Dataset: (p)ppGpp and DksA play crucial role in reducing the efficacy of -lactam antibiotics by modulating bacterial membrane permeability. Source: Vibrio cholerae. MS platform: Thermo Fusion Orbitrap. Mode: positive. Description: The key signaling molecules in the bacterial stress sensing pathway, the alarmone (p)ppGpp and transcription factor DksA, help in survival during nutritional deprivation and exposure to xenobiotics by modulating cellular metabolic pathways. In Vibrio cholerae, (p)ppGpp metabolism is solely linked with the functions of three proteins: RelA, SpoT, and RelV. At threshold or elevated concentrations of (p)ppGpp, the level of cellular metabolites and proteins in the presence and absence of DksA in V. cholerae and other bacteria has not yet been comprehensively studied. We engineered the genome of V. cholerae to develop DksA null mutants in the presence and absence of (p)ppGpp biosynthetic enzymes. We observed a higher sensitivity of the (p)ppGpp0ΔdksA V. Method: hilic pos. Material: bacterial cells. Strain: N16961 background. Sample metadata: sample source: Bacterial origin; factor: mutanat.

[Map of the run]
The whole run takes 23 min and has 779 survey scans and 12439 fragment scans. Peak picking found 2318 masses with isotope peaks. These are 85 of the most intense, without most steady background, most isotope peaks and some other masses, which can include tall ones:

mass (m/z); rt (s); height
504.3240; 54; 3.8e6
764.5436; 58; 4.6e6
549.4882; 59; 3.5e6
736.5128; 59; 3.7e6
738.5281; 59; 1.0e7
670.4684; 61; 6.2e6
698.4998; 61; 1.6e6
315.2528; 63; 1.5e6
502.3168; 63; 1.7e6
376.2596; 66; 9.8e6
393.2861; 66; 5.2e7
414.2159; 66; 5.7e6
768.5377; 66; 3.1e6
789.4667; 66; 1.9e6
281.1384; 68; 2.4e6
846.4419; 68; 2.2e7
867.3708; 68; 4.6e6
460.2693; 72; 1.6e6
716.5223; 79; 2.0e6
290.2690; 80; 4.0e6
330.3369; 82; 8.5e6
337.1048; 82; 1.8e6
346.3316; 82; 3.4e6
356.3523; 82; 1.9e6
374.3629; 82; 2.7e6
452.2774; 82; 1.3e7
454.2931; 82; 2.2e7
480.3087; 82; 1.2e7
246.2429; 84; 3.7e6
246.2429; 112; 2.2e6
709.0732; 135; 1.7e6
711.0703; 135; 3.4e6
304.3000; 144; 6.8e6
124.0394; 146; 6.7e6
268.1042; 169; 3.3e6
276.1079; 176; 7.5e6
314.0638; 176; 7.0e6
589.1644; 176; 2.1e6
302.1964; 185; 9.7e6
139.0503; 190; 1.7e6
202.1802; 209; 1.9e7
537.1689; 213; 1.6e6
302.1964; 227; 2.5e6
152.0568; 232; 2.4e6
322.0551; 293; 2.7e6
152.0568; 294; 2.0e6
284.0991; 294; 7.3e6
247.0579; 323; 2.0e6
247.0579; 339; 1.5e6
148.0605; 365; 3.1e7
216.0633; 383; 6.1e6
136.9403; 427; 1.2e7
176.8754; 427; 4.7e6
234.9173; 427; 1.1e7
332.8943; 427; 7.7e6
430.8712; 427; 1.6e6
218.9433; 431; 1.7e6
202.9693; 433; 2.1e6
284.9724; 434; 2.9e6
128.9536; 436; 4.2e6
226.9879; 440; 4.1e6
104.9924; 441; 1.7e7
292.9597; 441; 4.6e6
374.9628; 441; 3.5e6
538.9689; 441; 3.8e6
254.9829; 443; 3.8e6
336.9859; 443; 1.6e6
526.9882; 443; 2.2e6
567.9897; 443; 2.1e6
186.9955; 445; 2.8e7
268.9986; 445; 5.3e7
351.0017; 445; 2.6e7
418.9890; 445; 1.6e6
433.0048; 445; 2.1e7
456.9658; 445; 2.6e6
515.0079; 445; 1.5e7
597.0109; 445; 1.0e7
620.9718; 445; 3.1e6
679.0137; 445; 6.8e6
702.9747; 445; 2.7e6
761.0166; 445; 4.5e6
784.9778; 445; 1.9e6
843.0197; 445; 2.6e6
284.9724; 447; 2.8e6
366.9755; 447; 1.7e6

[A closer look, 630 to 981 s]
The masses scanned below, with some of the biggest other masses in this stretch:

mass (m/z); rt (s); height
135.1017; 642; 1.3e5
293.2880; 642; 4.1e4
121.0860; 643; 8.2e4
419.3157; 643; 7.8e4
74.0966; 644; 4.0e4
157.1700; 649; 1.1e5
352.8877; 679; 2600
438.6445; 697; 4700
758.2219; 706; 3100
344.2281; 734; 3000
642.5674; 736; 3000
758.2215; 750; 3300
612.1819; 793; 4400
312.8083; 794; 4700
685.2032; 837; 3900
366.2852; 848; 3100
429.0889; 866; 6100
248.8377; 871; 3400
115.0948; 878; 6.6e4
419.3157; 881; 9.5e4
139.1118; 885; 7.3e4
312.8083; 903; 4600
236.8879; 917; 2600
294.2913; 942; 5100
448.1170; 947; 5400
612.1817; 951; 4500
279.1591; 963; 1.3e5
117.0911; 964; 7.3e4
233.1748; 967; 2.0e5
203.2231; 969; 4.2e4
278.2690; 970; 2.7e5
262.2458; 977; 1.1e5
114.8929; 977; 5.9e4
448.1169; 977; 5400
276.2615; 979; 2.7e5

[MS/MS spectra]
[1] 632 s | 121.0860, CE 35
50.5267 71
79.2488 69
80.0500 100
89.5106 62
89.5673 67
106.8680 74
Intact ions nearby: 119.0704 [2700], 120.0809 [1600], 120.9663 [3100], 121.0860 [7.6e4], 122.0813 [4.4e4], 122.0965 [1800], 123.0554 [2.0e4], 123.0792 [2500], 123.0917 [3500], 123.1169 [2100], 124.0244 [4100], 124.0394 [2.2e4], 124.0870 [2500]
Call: Tentative composition C5H13O3+. This scan alone may not settle the call. Some main peaks are unassigned, so the spectrum may be mixed.

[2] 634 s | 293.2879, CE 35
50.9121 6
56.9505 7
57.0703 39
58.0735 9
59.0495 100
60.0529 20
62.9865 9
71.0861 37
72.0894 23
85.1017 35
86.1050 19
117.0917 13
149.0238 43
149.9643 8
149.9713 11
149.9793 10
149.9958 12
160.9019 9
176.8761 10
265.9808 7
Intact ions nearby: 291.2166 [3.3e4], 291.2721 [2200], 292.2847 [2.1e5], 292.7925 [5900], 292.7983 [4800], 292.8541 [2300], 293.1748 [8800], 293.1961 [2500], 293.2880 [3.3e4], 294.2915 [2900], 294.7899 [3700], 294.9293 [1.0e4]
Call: C16H38NO3+; most likely C16H34O3 as [M+NH4]+. No structure assigned. What was isolated is the M+1 isotope of that ion.

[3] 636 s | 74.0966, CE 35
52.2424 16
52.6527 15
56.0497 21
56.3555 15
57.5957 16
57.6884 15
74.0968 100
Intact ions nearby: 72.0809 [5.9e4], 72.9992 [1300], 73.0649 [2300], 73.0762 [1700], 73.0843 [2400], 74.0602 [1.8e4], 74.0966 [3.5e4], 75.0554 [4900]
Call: Ion formula C4H12N+; adduct and structure open. This scan alone may not settle the call.

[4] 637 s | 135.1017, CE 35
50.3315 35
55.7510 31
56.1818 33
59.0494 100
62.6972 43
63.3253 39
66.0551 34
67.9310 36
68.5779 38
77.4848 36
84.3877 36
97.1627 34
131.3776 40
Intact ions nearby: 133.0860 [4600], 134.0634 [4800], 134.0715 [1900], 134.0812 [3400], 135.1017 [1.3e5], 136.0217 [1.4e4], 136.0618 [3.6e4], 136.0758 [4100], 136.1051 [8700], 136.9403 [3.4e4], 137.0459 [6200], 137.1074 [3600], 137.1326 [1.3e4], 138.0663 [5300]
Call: C6H15O3+; most likely C6H14O3 as [M+H]+. No structure assigned. Some main peaks are unassigned, so the spectrum may be mixed.

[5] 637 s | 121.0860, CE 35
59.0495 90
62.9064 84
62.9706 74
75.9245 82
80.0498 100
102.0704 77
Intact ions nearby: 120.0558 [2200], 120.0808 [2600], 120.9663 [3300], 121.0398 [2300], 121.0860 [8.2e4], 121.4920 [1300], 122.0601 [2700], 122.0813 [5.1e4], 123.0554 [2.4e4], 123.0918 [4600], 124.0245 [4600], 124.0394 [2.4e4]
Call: C5H13O3+; most likely C5H12O3 as [M+H]+. No structure assigned. Some main peaks are unassigned, so the spectrum may be mixed.

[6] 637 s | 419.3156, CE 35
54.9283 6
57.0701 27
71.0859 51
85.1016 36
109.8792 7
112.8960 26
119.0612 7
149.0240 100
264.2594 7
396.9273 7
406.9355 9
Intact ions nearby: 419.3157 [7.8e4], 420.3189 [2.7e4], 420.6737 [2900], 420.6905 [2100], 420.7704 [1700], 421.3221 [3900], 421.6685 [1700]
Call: Tentative formulas, best first: C26H43O4+, score 0.78. If right, neutral C26H42O4, [M+H]+.

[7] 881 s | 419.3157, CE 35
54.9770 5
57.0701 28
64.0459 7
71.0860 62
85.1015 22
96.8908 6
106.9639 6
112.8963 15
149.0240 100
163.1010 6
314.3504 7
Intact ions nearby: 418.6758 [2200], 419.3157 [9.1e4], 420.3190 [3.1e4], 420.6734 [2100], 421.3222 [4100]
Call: Tentative formulas, best first: C26H43O4+, score 0.78. If right, neutral C26H42O4, [M+H]+.

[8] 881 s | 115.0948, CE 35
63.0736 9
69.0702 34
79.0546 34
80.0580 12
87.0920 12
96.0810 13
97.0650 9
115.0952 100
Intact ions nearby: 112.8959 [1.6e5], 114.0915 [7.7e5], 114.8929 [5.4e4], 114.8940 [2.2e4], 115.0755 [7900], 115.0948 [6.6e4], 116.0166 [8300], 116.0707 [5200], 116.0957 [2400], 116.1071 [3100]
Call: [M+H]+ of C6H11NO; best candidate, uncertain: Caprolactam, OC1=NCCCCC1. What was isolated is the M+1 isotope of that ion. The spectrum may be mixed.

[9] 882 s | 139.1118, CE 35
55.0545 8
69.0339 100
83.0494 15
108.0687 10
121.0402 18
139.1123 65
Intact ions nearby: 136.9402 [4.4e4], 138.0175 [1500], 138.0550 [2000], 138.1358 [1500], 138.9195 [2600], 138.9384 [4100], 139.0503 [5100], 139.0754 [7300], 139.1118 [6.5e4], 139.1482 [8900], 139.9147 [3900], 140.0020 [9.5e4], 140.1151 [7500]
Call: Mass differences fit C4H8 to 83.0494. C9H15O+; most likely C9H14O as [M+H]+. No structure assigned.
Possible structures for C9H14O [M+H]+ (probability):
Isophorone, CC1=CC(=O)CC(C)(C)C1: 15%
2-pentylfuran, CCCCCc1ccco1: 5%
nona-1,3-dien-1-one, CCCCCC=CC=C=O: 4%
Phorone, CC(C)=CC(=O)C=C(C)C: 3%
something else: 73%

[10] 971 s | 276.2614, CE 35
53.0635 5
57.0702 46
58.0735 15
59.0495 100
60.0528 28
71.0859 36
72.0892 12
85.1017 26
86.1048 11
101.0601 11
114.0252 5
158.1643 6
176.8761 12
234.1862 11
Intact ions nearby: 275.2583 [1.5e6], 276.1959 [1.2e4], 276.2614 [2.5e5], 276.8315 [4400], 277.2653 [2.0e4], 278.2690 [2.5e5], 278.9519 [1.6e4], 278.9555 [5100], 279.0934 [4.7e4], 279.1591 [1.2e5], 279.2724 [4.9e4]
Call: C16H35O3+; most likely C16H34O3 as [M+H]+. No structure assigned. What was isolated is the M+1 isotope of that ion.

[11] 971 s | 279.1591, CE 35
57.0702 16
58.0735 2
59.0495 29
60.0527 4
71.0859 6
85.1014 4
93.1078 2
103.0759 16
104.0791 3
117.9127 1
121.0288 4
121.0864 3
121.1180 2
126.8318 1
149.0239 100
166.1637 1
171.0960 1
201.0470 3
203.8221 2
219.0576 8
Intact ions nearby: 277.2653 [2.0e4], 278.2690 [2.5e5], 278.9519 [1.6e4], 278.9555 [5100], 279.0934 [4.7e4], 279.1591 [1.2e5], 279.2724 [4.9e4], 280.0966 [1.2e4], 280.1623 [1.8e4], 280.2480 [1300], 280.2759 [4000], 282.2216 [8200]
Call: C16H23O4+; most likely C16H22O4 as [M+H]+. No structure assigned. Class: Benzene and substituted derivatives.
Possible structures for C16H22O4 [M+H]+ (probability):
Octyl hydrogen phthalate, CCCCCCCCOC(=O)c1ccccc1C(=O)O: 16%
Diisobutyl phthalate, CC(C)COC(=O)c1ccccc1C(=O)OCC(C)C: 7%
Dibutyl phthalate, CCCCOC(=O)c1ccccc1C(=O)OCCCC: 6%
something else: 71%

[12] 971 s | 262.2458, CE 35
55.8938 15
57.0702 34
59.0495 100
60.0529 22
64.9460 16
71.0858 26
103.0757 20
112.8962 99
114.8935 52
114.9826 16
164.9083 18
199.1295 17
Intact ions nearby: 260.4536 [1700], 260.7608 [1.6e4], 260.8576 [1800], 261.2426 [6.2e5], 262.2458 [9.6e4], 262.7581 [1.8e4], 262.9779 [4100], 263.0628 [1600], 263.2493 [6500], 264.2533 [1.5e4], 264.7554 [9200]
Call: Ion formula C15H33O3+; adduct and structure open. What was isolated is the M+1 isotope of that ion.

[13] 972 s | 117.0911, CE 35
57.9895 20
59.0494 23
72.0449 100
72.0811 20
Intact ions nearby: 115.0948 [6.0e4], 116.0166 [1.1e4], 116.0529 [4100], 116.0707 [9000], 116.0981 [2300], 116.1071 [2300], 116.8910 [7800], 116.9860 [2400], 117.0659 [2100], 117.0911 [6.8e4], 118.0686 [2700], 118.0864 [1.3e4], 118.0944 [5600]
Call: C6H13O2+; most likely C6H12O2 as [M+H]+. No structure assigned. Some main peaks are unassigned, so the spectrum may be mixed.

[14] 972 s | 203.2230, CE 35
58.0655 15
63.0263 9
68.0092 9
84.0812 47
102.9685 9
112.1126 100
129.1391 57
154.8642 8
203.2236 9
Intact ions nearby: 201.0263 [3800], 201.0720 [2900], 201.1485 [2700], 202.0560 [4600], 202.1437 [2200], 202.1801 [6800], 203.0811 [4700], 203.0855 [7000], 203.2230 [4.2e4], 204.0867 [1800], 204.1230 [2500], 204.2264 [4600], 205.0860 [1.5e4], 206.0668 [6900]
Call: Best structure, with high confidence: Spermine, NCCCNCCCCNCCCN (C10H26N4, [M+H]+). Class: Organonitrogen compounds.
Possible structures for C10H26N4 [M+H]+ (probability):
Spermine, NCCCNCCCCNCCCN: 91%
something else: 9%

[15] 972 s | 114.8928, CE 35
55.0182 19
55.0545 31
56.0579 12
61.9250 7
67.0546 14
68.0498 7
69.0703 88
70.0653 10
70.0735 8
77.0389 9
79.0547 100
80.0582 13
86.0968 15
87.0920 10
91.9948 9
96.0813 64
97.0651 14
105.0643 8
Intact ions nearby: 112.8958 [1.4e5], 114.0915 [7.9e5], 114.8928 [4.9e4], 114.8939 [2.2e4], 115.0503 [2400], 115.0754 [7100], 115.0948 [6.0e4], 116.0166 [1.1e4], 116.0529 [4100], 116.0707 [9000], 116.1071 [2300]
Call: Not annotated. The spectrum may be mixed.

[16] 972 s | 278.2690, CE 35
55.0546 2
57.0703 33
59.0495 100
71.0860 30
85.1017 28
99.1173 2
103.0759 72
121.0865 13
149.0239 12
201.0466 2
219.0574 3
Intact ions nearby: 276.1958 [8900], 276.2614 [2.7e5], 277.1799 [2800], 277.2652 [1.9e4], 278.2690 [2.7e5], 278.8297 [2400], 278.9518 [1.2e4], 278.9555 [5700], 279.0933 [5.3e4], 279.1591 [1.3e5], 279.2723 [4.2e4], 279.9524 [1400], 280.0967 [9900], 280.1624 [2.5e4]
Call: [M+NH4]+ of C15H32O3; a weak lead is 1-[2-(2-methoxyethoxy)ethoxy]decane, CCCCCCCCCCOCCOCCOC or something close to it. Class: Organooxygen compounds.

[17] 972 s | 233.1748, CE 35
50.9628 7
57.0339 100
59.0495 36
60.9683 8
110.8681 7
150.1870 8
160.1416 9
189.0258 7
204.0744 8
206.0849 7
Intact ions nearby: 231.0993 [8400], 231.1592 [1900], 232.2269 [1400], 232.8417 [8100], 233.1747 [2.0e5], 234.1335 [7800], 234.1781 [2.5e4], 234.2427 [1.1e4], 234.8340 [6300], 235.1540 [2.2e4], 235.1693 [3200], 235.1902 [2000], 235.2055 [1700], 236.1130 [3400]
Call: Tentative composition C12H25O4+.
Possible structures for C12H24O4 [M+H]+ (probability):
C=C(C)OCC(C)OCC(C)OCC(C)O: 4%
3-[3-(3-prop-2-enoxypropoxy)propoxy]propan-1-ol, C=CCOCCCOCCCOCCCO: 4%
CC=COC(C)COCC(C)OCC(C)O (in silico): 3%
something else: 89%

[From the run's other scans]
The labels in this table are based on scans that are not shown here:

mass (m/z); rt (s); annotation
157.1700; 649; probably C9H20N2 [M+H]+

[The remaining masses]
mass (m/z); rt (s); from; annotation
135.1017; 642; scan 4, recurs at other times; probably C6H14O3 [M+H]+ (the spectrum may be mixed) (perhaps background, or a peak's tail)
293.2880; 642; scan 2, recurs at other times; perhaps an isotope peak of C16H38NO3+ (perhaps background, or a peak's tail)
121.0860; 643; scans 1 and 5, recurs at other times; probably C5H12O3 [M+H]+ (the spectrum may be mixed) (perhaps background, or a peak's tail)
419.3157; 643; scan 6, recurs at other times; unknown (perhaps background, or a peak's tail)
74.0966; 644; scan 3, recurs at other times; probably C4H12N+ (perhaps background, or a peak's tail)
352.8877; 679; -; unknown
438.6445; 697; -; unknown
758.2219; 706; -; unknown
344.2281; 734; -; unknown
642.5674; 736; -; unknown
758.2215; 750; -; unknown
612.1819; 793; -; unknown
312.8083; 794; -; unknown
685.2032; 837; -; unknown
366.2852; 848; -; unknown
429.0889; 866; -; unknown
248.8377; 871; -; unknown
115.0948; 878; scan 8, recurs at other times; perhaps an isotope peak of C6H12NO+ (perhaps background, or a peak's tail)
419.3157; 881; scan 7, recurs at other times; unknown (perhaps background, or a peak's tail)
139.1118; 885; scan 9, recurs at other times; probably C9H14O [M+H]+ (perhaps background, or a peak's tail)
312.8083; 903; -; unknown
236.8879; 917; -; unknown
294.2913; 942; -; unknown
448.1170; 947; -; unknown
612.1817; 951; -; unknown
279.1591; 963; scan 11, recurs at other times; probably C16H22O4 [M+H]+ (perhaps background, or a peak's tail)
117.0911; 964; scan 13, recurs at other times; probably C6H12O2 [M+H]+ (the spectrum may be mixed) (perhaps background, or a peak's tail)
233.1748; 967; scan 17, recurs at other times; tentatively C12H25O4+ (perhaps background, or a peak's tail)
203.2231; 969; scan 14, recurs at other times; Spermine, C10H26N4 [M+H]+ (perhaps background, or a peak's tail)
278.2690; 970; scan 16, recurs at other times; tentatively 1-[2-(2-methoxyethoxy)ethoxy]decane or an isomer, C15H32O3 [M+NH4]+, usually a lab contaminant (perhaps background, or a peak's tail)
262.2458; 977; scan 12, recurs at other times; perhaps an isotope peak of C15H33O3+ (perhaps background, or a peak's tail)
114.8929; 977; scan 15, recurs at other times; unknown (perhaps background, or a peak's tail)
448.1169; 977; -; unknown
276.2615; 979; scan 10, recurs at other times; perhaps an isotope peak of C16H35O3+ (perhaps background, or a peak's tail)